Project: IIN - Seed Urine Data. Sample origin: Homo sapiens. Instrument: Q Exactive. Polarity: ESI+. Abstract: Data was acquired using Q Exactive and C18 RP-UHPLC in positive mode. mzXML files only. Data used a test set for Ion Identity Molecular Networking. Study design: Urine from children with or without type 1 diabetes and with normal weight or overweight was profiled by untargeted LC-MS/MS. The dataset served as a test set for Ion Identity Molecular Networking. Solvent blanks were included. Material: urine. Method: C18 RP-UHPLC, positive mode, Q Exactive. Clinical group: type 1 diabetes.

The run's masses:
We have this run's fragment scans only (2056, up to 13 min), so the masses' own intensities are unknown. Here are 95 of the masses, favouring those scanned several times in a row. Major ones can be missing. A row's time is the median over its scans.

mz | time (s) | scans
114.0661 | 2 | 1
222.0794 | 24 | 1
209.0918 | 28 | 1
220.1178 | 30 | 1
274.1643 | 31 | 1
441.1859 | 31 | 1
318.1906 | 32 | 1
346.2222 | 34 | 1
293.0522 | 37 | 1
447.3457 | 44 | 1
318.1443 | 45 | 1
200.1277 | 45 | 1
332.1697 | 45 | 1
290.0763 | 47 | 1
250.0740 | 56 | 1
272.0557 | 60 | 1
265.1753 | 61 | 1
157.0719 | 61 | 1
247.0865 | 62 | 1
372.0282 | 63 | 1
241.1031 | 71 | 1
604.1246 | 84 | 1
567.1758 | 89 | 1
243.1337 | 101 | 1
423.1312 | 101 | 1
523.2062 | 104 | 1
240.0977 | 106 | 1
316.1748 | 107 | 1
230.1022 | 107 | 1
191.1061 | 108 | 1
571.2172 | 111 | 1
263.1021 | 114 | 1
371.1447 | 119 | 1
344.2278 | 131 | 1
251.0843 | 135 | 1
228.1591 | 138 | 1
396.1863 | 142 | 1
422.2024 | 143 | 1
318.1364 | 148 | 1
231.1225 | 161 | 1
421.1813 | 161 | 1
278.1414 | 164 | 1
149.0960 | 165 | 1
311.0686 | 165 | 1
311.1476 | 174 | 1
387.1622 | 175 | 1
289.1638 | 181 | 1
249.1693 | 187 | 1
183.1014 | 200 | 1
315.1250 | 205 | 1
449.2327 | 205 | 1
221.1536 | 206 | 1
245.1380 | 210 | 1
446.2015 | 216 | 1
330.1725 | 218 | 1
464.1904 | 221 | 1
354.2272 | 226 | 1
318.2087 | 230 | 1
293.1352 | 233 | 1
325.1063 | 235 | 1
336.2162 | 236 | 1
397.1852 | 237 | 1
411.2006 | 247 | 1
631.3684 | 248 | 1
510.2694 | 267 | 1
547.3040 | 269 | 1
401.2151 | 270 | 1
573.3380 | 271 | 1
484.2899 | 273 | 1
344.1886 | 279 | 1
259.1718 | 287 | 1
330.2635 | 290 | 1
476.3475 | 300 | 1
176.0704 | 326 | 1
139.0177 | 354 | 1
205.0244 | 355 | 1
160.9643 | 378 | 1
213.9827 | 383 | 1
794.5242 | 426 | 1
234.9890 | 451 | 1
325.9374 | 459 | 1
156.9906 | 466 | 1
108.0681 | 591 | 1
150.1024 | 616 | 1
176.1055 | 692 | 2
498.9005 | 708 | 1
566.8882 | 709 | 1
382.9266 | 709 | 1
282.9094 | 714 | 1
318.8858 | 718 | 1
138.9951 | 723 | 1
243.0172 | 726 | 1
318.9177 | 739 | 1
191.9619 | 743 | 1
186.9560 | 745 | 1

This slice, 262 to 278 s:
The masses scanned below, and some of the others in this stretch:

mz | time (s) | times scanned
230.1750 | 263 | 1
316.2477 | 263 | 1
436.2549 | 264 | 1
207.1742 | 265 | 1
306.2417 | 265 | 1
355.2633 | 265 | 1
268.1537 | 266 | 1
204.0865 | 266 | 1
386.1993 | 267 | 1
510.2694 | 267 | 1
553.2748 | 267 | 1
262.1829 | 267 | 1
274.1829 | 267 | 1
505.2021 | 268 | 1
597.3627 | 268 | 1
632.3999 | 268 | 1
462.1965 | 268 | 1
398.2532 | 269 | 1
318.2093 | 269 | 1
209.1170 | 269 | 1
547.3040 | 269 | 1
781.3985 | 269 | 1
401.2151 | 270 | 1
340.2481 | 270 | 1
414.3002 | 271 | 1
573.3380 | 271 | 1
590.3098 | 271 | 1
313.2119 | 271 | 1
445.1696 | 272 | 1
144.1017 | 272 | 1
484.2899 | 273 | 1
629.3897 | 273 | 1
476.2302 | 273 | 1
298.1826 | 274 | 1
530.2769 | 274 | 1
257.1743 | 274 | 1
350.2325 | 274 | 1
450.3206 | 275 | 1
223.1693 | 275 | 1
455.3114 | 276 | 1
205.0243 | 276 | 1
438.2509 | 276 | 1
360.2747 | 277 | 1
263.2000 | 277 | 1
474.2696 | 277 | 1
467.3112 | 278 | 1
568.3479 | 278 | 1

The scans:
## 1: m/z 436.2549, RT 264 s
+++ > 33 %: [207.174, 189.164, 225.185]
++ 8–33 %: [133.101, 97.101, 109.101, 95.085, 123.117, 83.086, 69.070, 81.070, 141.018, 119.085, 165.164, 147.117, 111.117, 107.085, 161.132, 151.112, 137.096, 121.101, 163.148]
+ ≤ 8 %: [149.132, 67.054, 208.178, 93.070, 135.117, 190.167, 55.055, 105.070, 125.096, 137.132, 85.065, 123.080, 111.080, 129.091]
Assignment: Ion C20H38NO9+, likely [M+NH4]+ of C20H34O9; structure open.
Annotated peaks:
- 55.055: C4H7+
- 67.054: C5H7+
- 69.070: C5H9+
- 81.070: C6H9+
- 83.086: C6H11+
- 85.065: C5H9O+
- 93.070: C7H9+
- 95.085: C7H11+
- 97.101: C7H13+
- 105.070: C8H9+
- 107.085: C8H11+
- 109.101: C8H13+
- 111.080: C7H11O+
- 111.117: C8H15+
- 119.085: C9H11+
- 121.101: C9H13+
- 123.080: C8H11O+
- 123.117: C9H15+
- 125.096: C8H13O+
- 129.091: C7H13O2+
- 133.101: C10H13+
- 135.117: C10H15+
- 137.096: C9H13O+
- 137.132: C10H17+
- 141.018: C6H5O4+
- 147.117: C11H15+
- 149.132: C11H17+
- 151.112: C10H15O+
- 161.132: C12H17+
- 163.148: C12H19+
- 165.164: C12H21+
- 189.164: C14H21+
- 207.174: C14H23O+
- 225.185: C14H25O2+

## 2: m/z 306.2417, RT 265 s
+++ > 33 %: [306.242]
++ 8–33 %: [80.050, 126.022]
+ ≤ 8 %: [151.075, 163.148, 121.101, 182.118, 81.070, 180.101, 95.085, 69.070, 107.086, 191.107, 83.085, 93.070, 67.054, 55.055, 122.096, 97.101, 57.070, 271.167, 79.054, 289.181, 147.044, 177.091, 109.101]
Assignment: Low-mass fragments fit 163.148 C12H19+, 122.096 C8H12N+, 121.101 C9H13+, 107.086 C8H11+, 95.085 C7H11+, 93.070 C7H9+, 83.085 C6H11+, 81.070 C6H9+, 80.050 C5H6N+, 69.070 C5H9+, 67.054 C5H7+, 55.055 C4H7+.

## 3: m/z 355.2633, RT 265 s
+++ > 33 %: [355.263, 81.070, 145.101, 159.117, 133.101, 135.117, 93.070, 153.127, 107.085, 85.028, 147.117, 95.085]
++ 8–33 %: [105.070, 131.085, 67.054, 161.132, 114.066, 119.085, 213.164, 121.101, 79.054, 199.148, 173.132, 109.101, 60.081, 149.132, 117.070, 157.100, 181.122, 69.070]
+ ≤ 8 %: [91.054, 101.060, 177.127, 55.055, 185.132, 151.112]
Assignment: The ion is C24H35O2+. Likely class: Steroids and steroid derivatives.
Annotated peaks:
- 55.055: C4H7+
- 67.054: C5H7+
- 69.070: C5H9+
- 79.054: C6H7+
- 81.070: C6H9+
- 85.028: C4H5O2+
- 91.054: C7H7+
- 93.070: C7H9+
- 95.085: C7H11+
- 101.060: C5H9O2+
- 105.070: C8H9+
- 107.085: C8H11+
- 109.101: C8H13+
- 117.070: C9H9+
- 119.085: C9H11+
- 121.101: C9H13+
- 131.085: C10H11+
- 133.101: C10H13+
- 135.117: C10H15+
- 145.101: C11H13+
- 147.117: C11H15+
- 149.132: C11H17+
- 151.112: C10H15O+
- 153.127: C10H17O+
- 157.100: C12H13+
- 159.117: C12H15+
- 161.132: C12H17+
- 173.132: C13H17+
- 177.127: C12H17O+
- 181.122: C11H17O2+
- 185.132: C14H17+
- 199.148: C15H19+
- 213.164: C16H21+
- 355.263: C24H35O2+ precursor
Ranked candidates for C24H38O4 [M+H-2H2O]+:
- 7% Apocholic acid, CC(CCC(=O)O)C1CCC2=C3CCC4CC(O)CCC4(C)C3CC(O)C21C
- 4% 3a,7k-chenodeoxy-cholic-acid, CC(CCC(=O)O)C1CCC2C3C(=O)CC4CC(O)CCC4(C)C3CCC12C
- 89% other

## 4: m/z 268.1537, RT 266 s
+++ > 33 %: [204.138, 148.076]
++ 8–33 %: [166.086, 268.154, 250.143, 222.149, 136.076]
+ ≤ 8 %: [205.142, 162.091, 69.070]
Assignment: Ion C14H22NO4+, likely [M+H]+ of C14H21NO4; structure open. Likely class: Carboxylic acids and derivatives.
Annotated peaks:
- 136.076: C8H10NO+
- 148.076: C9H10NO+
- 162.091: C10H12NO+
- 166.086: C9H12NO2+
- 204.138: C13H18NO+ loss of CH2O2 + H2O
- 222.149: C13H20NO2+ loss of CH2O2
- 250.143: C14H20NO3+ loss of H2O
- 268.154: C14H22NO4+ precursor

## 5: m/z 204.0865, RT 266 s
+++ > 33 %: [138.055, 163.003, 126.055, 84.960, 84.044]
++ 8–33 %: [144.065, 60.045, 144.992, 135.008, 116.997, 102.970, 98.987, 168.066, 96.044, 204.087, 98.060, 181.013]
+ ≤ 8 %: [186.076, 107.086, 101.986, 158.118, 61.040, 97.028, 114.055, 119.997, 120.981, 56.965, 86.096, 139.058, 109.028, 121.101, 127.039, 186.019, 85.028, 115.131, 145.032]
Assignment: The ion is C8H14NO5+. Likely class: Organooxygen compounds.
Annotated peaks:
- 60.045: C2H6NO+
- 84.044: C4H6NO+
- 86.096: C5H12N+
- 96.044: C5H6NO+
- 97.028: C5H5O2+
- 98.060: C5H8NO+
- 109.028: C6H5O2+
- 114.055: C5H8NO2+ loss of C3H6O3
- 126.055: C6H8NO2+ loss of C2H6O3
- 127.039: C6H7O3+ loss of C2H7NO2
- 138.055: C7H8NO2+
- 144.065: C6H10NO3+ loss of C2H4O2
- 168.066: C8H10NO3+ loss of 2 H2O
- 186.076: C8H12NO4+ loss of H2O
- 204.087: C8H14NO5+ precursor

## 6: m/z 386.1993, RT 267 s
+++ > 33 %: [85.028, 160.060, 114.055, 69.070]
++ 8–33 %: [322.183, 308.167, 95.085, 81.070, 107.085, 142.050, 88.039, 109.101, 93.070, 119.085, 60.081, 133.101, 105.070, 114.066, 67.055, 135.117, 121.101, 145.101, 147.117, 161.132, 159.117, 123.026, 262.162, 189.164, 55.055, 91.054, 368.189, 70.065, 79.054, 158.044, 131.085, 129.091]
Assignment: Ion formula probably C19H32NO5S+.
Annotated peaks:
- 55.055: C4H7+
- 60.081: C3H10N+
- 67.055: C5H7+
- 69.070: C5H9+
- 70.065: C4H8N+
- 79.054: C6H7+
- 81.070: C6H9+
- 85.028: C4H5O2+
- 88.039: C3H6NO2+
- 91.054: C7H7+
- 93.070: C7H9+
- 95.085: C7H11+
- 105.070: C8H9+
- 107.085: C8H11+
- 109.101: C8H13+
- 114.055: C5H8NO2+
- 119.085: C9H11+
- 121.101: C9H13+
- 123.026: C7H7S+
- 129.091: C7H13O2+
- 131.085: C10H11+
- 133.101: C10H13+
- 135.117: C10H15+
- 142.050: C6H8NO3+
- 145.101: C11H13+
- 147.117: C11H15+
- 158.044: C6H8NO4+
- 159.117: C12H15+
- 160.060: C6H10NO4+
- 161.132: C12H17+
- 189.164: C14H21+
- 262.162: C16H24NS+
- 308.167: C17H26NO2S+ loss of C2H6O3
- 322.183: C18H28NO2S+ loss of CH2O2 + H2O
- 368.189: C19H30NO4S+ loss of H2O

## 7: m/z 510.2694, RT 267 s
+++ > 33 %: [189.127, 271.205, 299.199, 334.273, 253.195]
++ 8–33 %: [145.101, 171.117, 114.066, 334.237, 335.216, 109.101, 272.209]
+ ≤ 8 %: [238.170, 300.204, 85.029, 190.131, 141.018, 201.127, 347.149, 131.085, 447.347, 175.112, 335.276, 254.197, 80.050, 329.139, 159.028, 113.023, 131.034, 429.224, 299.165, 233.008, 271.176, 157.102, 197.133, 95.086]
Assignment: The ion is C26H40NO9+. Likely class: Prenol lipids.
Annotated peaks:
- 85.029: C4H5O2+
- 109.101: C8H13+
- 113.023: C5H5O3+
- 131.034: C5H7O4+
- 131.085: C10H11+
- 141.018: C6H5O4+
- 145.101: C11H13+
- 159.028: C6H7O5+
- 171.117: C13H15+
- 175.112: C12H15O+
- 189.127: C13H17O+
- 201.127: C14H17O+
- 253.195: C19H25+
- 271.205: C19H27O+
- 299.199: C20H27O2+
- 334.237: C20H32NO3+
- 334.273: C21H36NO2+
- 347.149: C19H23O6+

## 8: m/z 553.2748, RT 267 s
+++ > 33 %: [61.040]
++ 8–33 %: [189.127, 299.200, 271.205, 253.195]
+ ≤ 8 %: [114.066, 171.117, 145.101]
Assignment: Tentative formulas, best first: C27H41N2O10+, score 0.50.

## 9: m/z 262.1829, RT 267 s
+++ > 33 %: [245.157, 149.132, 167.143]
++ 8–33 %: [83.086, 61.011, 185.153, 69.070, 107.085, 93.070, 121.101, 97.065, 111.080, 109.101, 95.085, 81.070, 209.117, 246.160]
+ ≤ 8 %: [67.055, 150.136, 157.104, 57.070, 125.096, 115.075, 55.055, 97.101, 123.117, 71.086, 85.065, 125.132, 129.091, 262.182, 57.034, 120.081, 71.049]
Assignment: Formula C13H27NO2S ([M+H]+), rings plus double bonds: 1. No structure assigned.
Annotated peaks:
- 55.055: C4H7+
- 57.070: C4H9+
- 61.011: C2H5S+
- 67.055: C5H7+
- 69.070: C5H9+
- 81.070: C6H9+
- 83.086: C6H11+
- 93.070: C7H9+
- 95.085: C7H11+
- 97.065: C6H9O+
- 97.101: C7H13+
- 107.085: C8H11+
- 109.101: C8H13+
- 111.080: C7H11O+
- 115.075: C6H11O2+
- 121.101: C9H13+
- 123.117: C9H15+
- 125.096: C8H13O+
- 149.132: C11H17+
- 157.104: C9H17S+
- 167.143: C11H19O+
- 185.153: C11H21O2+ loss of C2H7NS
- 245.157: C13H25O2S+ loss of NH3
- 262.182: C13H28NO2S+ precursor

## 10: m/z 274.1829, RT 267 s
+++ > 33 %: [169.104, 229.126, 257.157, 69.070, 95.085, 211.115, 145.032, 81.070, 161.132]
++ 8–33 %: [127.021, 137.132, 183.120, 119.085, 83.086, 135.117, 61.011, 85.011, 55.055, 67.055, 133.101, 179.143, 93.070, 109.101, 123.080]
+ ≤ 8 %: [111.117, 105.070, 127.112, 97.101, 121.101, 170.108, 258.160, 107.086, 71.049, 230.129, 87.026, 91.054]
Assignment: The ion is C14H28NO2S+.
Annotated peaks:
- 55.055: C4H7+
- 61.011: C2H5S+
- 67.055: C5H7+
- 69.070: C5H9+
- 71.049: C4H7O+
- 81.070: C6H9+
- 83.086: C6H11+
- 85.011: C4H5S+
- 87.026: C4H7S+
- 91.054: C7H7+
- 93.070: C7H9+
- 95.085: C7H11+
- 97.101: C7H13+
- 105.070: C8H9+
- 107.086: C8H11+
- 109.101: C8H13+
- 111.117: C8H15+
- 119.085: C9H11+
- 121.101: C9H13+
- 123.080: C8H11O+
- 127.021: C6H7OS+
- 127.112: C8H15O+
- 133.101: C10H13+
- 135.117: C10H15+
- 137.132: C10H17+
- 145.032: C6H9O2S+
- 161.132: C12H17+
- 169.104: C10H17S+
- 179.143: C12H19O+
- 183.120: C11H19S+ loss of C3H9NO2
- 211.115: C12H19OS+
- 229.126: C12H21O2S+ loss of C2H7N
- 257.157: C14H25O2S+ loss of NH3

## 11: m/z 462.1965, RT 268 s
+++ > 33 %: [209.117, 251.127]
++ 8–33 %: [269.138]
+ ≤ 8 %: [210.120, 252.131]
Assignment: Ion C20H32NO11+, likely [M+NH4]+ of C20H28O11; structure open.
Annotated peaks:
- 209.117: C12H17O3+
- 251.127: C14H19O4+
- 269.138: C14H21O5+

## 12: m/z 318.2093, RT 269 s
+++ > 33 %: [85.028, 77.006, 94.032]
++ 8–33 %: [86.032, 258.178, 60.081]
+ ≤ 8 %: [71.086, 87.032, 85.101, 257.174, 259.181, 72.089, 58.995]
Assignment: The ion is C16H32NO3S+. A better scan would help confirm this.
Annotated peaks:
- 60.081: C3H10N+
- 71.086: C5H11+
- 77.006: C2H5OS+
- 85.028: C4H5O2+
- 94.032: C2H8NOS+

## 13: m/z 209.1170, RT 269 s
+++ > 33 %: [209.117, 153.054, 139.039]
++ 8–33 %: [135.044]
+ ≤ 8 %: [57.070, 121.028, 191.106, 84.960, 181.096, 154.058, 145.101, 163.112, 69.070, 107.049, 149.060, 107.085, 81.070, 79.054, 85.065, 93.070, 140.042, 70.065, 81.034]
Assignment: The ion is C12H17O3+.
Annotated peaks:
- 57.070: C4H9+
- 121.028: C7H5O2+ loss of C5H12O
- 135.044: C8H7O2+ loss of C4H10O
- 139.039: C7H7O3+ loss of C5H10
- 153.054: C8H9O3+ loss of C4H8
- 191.106: C12H15O2+ loss of H2O
- 209.117: C12H17O3+ precursor

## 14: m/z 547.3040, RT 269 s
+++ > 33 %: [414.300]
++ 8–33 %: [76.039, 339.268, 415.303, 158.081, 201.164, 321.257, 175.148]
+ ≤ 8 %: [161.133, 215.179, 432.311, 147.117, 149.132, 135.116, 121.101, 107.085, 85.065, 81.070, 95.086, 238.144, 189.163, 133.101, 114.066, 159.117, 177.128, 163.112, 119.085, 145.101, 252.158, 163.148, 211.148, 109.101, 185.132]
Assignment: The ion is C26H47N2O8S+.

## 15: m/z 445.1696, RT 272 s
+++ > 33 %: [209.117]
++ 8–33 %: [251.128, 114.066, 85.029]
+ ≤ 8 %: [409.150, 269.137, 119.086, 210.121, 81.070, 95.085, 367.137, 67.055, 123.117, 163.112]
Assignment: Appears at about the same time as scan 11, and together they fit one molecule, C20H28O11, as [M+NH4]+ there and [M+H]+ here. The ion is then C20H29O11+.
Annotated peaks:
- 81.070: C6H9+
- 85.029: C4H5O2+
- 95.085: C7H11+
- 119.086: C9H11+
- 209.117: C12H17O3+
- 251.128: C14H19O4+
- 269.137: C14H21O5+
- 409.150: C20H25O9+ loss of 2 H2O
Ranked candidates for C20H28O11 [M+H]+:
- 11% CCCCCc1oc(CCC(=O)OC2OC(C(=O)O)C(O)C(O)C2O)c(C(=O)O)c1C (in silico)
- 89% other

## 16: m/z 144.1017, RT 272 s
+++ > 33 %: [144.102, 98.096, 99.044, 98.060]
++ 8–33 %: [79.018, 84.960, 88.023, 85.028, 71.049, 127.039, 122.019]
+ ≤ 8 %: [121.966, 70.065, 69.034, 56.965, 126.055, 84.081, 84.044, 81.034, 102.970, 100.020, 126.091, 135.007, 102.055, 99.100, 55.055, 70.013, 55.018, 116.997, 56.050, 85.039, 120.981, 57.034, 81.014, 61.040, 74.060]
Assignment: The ion is C7H14NO2+.
Annotated peaks:
- 69.034: C4H5O+ loss of C3H9NO
- 70.065: C4H8N+ loss of C3H6O2
- 71.049: C4H7O+ loss of C3H7NO
- 79.018: C5H3O+
- 81.034: C5H5O+
- 84.044: C4H6NO+ loss of C3H8O
- 84.081: C5H10N+ loss of C2H4O2
- 85.028: C4H5O2+ loss of C3H9N
- 98.060: C5H8NO+ loss of C2H6O
- 98.096: C6H12N+ loss of CH2O2
- 99.044: C5H7O2+ loss of C2H7N
- 102.055: C4H8NO2+ loss of C3H6
- 126.091: C7H12NO+ loss of H2O
- 144.102: C7H14NO2+ precursor

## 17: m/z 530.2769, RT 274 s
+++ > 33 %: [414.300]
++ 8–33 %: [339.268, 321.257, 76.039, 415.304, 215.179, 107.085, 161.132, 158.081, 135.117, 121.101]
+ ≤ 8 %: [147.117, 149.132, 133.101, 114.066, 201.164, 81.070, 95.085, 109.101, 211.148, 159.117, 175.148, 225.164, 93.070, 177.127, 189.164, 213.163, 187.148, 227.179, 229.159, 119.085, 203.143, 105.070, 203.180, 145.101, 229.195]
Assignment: The ion is C26H44NO8S+.

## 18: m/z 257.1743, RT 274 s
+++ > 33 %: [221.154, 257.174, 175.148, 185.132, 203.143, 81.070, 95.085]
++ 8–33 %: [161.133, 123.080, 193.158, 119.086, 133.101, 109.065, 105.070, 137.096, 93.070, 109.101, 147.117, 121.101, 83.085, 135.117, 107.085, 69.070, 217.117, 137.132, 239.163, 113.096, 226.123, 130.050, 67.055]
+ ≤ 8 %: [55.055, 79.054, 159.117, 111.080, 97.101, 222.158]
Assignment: Ion C14H25O4+, likely [M+H]+ of C14H24O4; structure open. Likely class: Fatty Acyls.
Annotated peaks:
- 55.055: C4H7+
- 67.055: C5H7+
- 69.070: C5H9+
- 79.054: C6H7+
- 81.070: C6H9+
- 83.085: C6H11+
- 93.070: C7H9+
- 95.085: C7H11+
- 97.101: C7H13+
- 105.070: C8H9+
- 107.085: C8H11+
- 109.065: C7H9O+
- 109.101: C8H13+
- 111.080: C7H11O+
- 113.096: C7H13O+
- 119.086: C9H11+
- 121.101: C9H13+
- 123.080: C8H11O+
- 133.101: C10H13+
- 135.117: C10H15+
- 137.096: C9H13O+
- 137.132: C10H17+
- 147.117: C11H15+
- 159.117: C12H15+
- 161.133: C12H17+
- 175.148: C13H19+
- 185.132: C14H17+
- 193.158: C13H21O+ loss of CH2O2 + H2O
- 203.143: C14H19O+ loss of 3 H2O
- 221.154: C14H21O2+ loss of 2 H2O
- 239.163: C14H23O3+ loss of H2O
- 257.174: C14H25O4+ precursor

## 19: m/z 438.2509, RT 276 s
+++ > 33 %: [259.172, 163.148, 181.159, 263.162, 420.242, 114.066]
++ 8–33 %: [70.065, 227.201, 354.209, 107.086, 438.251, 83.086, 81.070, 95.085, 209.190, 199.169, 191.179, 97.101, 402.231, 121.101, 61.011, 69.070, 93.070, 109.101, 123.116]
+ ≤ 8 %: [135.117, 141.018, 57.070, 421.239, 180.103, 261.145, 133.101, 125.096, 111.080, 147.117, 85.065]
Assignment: Losses from the precursor: 2 H2O to 402.231. Low-mass fragments fit 163.148 C12H19+, 141.018 C6H5O4+, 135.117 C10H15+, 123.116 C9H15+, 121.101 C9H13+, 114.066 C4H8N3O+, 109.101 C8H13+, 107.086 C8H11+, 97.101 C7H13+, 95.085 C7H11+, 93.070 C7H9+, 83.086 C6H11+, 81.070 C6H9+, 70.065 C4H8N+, 69.070 C5H9+, 57.070 C4H9+. Possible markers: 70.065 (proline immonium). Tentative formulas, best first: C20H40NO7S+, score 0.44.

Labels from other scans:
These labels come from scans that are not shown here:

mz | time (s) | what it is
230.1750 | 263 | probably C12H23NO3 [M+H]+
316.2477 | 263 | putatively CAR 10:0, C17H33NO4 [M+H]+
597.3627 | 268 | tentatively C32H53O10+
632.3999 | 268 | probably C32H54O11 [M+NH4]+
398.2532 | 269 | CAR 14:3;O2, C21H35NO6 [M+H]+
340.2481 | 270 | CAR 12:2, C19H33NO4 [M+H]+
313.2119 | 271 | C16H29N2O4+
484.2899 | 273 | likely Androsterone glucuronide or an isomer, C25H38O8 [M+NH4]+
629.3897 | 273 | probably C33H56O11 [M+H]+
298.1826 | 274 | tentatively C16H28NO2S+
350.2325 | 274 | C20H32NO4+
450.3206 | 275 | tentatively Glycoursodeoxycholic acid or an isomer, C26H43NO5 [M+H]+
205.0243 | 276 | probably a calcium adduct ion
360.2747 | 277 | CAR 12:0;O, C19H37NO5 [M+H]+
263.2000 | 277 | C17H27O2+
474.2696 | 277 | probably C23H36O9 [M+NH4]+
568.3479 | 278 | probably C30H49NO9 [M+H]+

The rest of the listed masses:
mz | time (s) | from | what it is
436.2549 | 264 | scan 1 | probably C20H34O9 [M+NH4]+
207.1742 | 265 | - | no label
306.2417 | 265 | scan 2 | no label
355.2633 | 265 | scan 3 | C24H35O2+
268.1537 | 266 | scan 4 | probably C14H21NO4 [M+H]+
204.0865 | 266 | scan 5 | C8H14NO5+
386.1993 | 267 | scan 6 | tentatively C19H32NO5S+
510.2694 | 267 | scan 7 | C26H40NO9+
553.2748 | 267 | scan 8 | no label
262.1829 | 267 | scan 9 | probably C13H27NO2S [M+H]+
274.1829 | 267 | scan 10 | C14H28NO2S+
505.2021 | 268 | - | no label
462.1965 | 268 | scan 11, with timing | probably [M+NH4]+ of the molecule that gives 445.1696 (C20H28O11)
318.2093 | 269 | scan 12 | probably C16H32NO3S+
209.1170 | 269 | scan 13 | C12H17O3+
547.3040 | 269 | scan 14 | probably C26H47N2O8S+
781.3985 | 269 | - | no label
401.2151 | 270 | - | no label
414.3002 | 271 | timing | probably [M+H-2H2O]+ of the molecule that gives 450.3206 (tentatively Glycoursodeoxycholic acid or an isomer)
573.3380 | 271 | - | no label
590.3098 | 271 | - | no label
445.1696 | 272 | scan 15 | probably C20H28O11 [M+H]+
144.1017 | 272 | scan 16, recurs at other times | C7H14NO2+ (perhaps background, or a peak's tail)
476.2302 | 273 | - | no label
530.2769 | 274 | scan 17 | probably C26H44NO8S+
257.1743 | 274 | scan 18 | probably C14H24O4 [M+H]+
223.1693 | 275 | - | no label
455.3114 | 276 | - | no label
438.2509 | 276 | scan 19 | no label
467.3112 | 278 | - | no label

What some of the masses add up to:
- At 272 s, 2 masses probably come from one molecule, C20H28O11: 445.1696 [M+H]+ and 462.1965 [M+NH4]+.
- At 275 s, 2 masses probably come from one molecule, tentatively Glycoursodeoxycholic acid or an isomer (C26H43NO5): 450.3206 [M+H]+ and 414.3002 [M+H-2H2O]+.